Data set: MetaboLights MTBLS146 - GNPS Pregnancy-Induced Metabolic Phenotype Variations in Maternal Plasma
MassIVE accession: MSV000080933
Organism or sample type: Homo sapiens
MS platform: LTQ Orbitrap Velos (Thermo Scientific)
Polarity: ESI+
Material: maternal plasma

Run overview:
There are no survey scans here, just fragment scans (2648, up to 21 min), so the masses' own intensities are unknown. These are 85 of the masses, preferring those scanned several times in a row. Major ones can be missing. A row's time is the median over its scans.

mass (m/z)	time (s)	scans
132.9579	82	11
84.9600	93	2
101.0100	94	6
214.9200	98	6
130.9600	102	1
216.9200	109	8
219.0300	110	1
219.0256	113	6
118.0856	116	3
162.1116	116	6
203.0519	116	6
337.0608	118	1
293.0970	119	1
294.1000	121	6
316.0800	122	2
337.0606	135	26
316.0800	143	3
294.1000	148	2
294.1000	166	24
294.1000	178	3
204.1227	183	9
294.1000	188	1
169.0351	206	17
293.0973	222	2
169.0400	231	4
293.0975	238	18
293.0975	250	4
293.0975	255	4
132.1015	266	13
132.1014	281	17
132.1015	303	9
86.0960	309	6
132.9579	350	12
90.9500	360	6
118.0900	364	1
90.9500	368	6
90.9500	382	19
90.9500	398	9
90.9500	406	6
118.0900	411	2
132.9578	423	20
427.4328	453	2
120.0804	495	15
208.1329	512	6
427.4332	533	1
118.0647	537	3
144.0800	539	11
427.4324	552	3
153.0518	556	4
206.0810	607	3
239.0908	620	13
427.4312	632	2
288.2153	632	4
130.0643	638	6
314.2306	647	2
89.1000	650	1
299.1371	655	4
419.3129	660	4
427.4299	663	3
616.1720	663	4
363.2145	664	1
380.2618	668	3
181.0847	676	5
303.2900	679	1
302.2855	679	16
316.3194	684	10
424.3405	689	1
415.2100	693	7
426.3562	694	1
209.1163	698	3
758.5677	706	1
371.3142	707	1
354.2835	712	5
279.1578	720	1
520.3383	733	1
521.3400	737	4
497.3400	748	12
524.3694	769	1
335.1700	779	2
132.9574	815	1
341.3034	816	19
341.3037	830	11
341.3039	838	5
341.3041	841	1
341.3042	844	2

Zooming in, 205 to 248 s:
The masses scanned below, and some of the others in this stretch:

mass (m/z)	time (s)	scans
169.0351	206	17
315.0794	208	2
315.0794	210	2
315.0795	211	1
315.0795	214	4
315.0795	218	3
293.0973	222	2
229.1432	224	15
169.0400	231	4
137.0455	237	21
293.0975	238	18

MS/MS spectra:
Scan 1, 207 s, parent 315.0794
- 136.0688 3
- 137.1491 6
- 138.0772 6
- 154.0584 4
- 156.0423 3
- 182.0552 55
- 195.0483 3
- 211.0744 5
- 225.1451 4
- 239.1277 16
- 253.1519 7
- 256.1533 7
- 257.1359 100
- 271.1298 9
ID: Tentative composition C10H16N2NaO8+. A better scan would help confirm this. Some main peaks are unassigned, so the spectrum may be mixed.

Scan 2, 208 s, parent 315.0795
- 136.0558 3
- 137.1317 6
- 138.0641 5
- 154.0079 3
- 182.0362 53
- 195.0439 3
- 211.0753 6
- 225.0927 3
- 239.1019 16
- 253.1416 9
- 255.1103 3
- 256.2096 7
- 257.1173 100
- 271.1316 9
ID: Tentative composition C10H16N2NaO8+. A better scan would help confirm this. Some main peaks are unassigned, so the spectrum may be mixed.

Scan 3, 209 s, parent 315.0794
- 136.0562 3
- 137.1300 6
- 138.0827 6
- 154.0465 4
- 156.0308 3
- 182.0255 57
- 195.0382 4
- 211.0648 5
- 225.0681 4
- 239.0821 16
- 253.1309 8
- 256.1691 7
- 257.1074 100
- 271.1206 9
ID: Tentative composition C10H16N2NaO8+. A better scan would help confirm this. Some main peaks are unassigned, so the spectrum may be mixed.

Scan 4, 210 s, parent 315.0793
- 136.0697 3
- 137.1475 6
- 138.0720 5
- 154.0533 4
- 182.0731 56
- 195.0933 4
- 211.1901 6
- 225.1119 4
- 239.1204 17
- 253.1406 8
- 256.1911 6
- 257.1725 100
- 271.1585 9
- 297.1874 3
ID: Tentative composition C10H16N2NaO8+. A better scan would help confirm this. Some main peaks are unassigned, so the spectrum may be mixed.

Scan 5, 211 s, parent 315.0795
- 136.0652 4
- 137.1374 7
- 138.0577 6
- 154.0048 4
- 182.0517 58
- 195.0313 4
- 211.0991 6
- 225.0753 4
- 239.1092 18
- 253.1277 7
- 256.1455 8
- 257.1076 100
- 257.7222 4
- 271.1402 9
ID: Tentative composition C10H16N2NaO8+. A better scan would help confirm this. Some main peaks are unassigned, so the spectrum may be mixed.

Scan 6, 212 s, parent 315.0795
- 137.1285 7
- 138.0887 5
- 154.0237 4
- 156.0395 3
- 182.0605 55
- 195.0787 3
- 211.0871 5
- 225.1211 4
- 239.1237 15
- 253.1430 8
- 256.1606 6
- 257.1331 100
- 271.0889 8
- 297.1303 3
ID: Tentative composition C10H16N2NaO8+. A better scan would help confirm this. Some main peaks are unassigned, so the spectrum may be mixed.

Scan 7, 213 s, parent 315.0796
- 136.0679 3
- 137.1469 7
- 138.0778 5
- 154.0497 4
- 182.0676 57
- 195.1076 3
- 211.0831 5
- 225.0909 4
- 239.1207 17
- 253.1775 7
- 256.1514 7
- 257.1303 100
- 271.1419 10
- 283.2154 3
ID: Tentative composition C10H16N2NaO8+. A better scan would help confirm this. Some main peaks are unassigned, so the spectrum may be mixed.

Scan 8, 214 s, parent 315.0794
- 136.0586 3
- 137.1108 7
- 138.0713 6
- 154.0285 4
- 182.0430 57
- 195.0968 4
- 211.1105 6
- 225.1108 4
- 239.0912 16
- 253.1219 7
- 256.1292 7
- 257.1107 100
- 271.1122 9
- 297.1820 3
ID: Tentative composition C10H16N2NaO8+. A better scan would help confirm this. Some main peaks are unassigned, so the spectrum may be mixed.

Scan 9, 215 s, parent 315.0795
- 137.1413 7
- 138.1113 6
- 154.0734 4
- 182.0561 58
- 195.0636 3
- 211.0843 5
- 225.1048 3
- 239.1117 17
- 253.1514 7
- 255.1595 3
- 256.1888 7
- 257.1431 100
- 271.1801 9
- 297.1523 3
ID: Tentative composition C10H16N2NaO8+. A better scan would help confirm this. Some main peaks are unassigned, so the spectrum may be mixed.

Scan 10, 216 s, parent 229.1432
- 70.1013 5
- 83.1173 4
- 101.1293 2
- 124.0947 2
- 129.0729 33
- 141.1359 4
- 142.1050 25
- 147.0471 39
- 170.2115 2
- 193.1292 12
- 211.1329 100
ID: Tentative composition C12H21O4+. A better scan would help confirm this. Some main peaks are unassigned, so the spectrum may be mixed.

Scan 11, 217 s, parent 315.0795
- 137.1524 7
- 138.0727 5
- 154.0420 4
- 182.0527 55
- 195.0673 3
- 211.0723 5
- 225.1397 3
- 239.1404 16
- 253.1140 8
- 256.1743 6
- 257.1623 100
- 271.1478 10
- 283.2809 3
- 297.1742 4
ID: Tentative composition C10H16N2NaO8+. A better scan would help confirm this. Some main peaks are unassigned, so the spectrum may be mixed.

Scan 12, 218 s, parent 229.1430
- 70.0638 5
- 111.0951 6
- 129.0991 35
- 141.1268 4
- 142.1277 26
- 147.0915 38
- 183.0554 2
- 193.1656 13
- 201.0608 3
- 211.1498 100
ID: Tentative composition C12H21O4+. A better scan would help confirm this. Some main peaks are unassigned, so the spectrum may be mixed.

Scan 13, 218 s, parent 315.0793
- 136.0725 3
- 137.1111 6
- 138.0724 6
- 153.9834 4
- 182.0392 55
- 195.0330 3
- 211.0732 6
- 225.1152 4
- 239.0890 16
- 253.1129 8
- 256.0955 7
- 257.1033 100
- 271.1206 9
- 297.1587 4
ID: Tentative composition C10H16N2NaO8+. A better scan would help confirm this. Some main peaks are unassigned, so the spectrum may be mixed.

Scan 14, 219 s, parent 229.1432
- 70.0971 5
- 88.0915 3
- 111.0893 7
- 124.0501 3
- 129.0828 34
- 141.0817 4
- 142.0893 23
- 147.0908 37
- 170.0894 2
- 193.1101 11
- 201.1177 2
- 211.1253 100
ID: Tentative composition C12H21O4+. A better scan would help confirm this. Some main peaks are unassigned, so the spectrum may be mixed.

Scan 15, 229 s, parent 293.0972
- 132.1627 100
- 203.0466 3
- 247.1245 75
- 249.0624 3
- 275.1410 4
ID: Tentative composition C10H17N2O8+. This ion alone may not settle the call. Some main peaks are unassigned, so the spectrum may be mixed.

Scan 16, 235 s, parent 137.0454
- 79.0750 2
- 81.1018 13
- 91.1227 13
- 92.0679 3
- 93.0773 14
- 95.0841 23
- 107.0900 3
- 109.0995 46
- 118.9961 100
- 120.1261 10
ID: The ion is C5H5N4O+. A better scan would help confirm this. Some main peaks are unassigned, so the spectrum may be mixed.

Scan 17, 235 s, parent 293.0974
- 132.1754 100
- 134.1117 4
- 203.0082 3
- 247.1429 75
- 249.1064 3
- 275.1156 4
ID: Tentative composition C10H17N2O8+. This ion alone may not settle the call. Some main peaks are unassigned, so the spectrum may be mixed.

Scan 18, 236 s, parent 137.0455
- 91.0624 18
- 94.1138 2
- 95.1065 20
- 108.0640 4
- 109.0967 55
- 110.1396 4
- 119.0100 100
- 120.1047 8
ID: Tentative composition C5H5N4O+. A better scan would help confirm this.
Ranked candidates for C5H4N4O [M+H]+:
Hypoxanthine, Oc1ncnc2nc[nH]c12, p=0.21
other, p=0.79

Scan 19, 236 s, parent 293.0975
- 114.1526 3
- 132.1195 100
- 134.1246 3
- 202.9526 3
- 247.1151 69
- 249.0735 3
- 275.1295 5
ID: Likely metal adduct ion. A better scan would help confirm this.

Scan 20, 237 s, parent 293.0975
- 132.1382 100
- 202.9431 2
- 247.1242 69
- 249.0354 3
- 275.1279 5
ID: Tentative composition C10H17N2O8+. This ion alone may not settle the call. Some main peaks are unassigned, so the spectrum may be mixed.

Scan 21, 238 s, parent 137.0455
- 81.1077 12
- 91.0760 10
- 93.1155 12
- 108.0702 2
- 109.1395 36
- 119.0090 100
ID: Tentative composition C5H5N4O+. A better scan would help confirm this. Some main peaks are unassigned, so the spectrum may be mixed.

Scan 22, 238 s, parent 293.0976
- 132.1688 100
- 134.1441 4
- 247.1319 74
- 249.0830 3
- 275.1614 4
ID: Likely metal adduct ion. A better scan would help confirm this.

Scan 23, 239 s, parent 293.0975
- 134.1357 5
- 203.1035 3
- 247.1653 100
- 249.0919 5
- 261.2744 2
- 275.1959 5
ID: Tentative composition C10H17N2O8+. This ion alone may not settle the call. Some main peaks are unassigned, so the spectrum may be mixed.

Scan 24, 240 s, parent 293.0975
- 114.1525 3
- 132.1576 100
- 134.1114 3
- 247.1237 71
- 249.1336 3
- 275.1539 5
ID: Tentative composition C10H17N2O8+. This ion alone may not settle the call. Some main peaks are unassigned, so the spectrum may be mixed.

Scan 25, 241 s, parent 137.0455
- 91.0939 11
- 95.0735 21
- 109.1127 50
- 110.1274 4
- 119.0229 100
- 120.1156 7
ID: Tentative composition C4H9O5+. A better scan would help confirm this. Some main peaks are unassigned, so the spectrum may be mixed.

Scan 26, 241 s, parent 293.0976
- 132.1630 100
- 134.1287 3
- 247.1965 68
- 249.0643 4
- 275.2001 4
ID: Tentative composition C10H17N2O8+. This ion alone may not settle the call. Some main peaks are unassigned, so the spectrum may be mixed.

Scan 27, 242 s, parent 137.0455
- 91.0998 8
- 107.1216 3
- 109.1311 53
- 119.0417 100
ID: Tentative composition C4H9O5+. A better scan would help confirm this. Some main peaks are unassigned, so the spectrum may be mixed.

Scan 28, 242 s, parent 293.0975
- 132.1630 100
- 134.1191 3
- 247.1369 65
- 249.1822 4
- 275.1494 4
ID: Tentative composition C10H17N2O8+. This ion alone may not settle the call. Some main peaks are unassigned, so the spectrum may be mixed.

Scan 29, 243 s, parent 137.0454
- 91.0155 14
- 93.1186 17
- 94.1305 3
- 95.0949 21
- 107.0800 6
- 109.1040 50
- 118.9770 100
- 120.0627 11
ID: Tentative composition C4H9O5+. A better scan would help confirm this. Some main peaks are unassigned, so the spectrum may be mixed.

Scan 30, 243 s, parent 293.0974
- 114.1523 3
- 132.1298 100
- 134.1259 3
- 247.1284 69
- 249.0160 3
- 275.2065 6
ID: Tentative composition C10H17N2O8+. This ion alone may not settle the call. Some main peaks are unassigned, so the spectrum may be mixed.

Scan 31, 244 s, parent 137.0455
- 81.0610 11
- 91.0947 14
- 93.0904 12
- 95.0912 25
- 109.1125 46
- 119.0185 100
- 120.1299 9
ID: Tentative composition C4H9O5+. A better scan would help confirm this. Some main peaks are unassigned, so the spectrum may be mixed.

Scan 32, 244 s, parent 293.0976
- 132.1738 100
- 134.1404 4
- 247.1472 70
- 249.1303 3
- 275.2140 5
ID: Tentative composition C10H17N2O8+. This ion alone may not settle the call. Some main peaks are unassigned, so the spectrum may be mixed.

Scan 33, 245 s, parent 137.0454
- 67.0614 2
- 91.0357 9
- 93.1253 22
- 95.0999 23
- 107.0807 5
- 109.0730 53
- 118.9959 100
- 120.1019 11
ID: Tentative composition C4H9O5+. A better scan would help confirm this. Some main peaks are unassigned, so the spectrum may be mixed.

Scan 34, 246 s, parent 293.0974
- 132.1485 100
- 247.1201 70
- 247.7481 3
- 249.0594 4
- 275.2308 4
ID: Tentative composition C10H17N2O8+. This ion alone may not settle the call. Some main peaks are unassigned, so the spectrum may be mixed.

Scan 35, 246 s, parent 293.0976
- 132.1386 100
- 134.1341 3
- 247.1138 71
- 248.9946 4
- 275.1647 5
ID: Tentative composition C10H17N2O8+. This ion alone may not settle the call. Some main peaks are unassigned, so the spectrum may be mixed.

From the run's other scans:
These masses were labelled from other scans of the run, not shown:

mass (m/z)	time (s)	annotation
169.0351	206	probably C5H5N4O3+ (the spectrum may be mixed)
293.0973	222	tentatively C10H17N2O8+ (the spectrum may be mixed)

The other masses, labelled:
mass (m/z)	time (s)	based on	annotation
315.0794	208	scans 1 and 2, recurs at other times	tentatively C10H16N2NaO8+ (the spectrum may be mixed) (perhaps background, or a peak's tail)
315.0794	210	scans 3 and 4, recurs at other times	tentatively C10H16N2NaO8+ (the spectrum may be mixed) (perhaps background, or a peak's tail)
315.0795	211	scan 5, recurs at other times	tentatively C10H16N2NaO8+ (the spectrum may be mixed) (perhaps background, or a peak's tail)
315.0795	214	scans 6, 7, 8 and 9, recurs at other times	tentatively C10H16N2NaO8+ (the spectrum may be mixed) (perhaps background, or a peak's tail)
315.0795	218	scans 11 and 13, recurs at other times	tentatively C10H16N2NaO8+ (the spectrum may be mixed) (perhaps background, or a peak's tail)
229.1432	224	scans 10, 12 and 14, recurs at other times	tentatively C12H21O4+ (the spectrum may be mixed) (perhaps background, or a peak's tail)
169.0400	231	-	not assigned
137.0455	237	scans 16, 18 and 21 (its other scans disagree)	probably C5H5N4O+ (the spectrum may be mixed)
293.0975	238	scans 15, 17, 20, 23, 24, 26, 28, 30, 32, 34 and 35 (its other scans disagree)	tentatively C10H17N2O8+ (the spectrum may be mixed)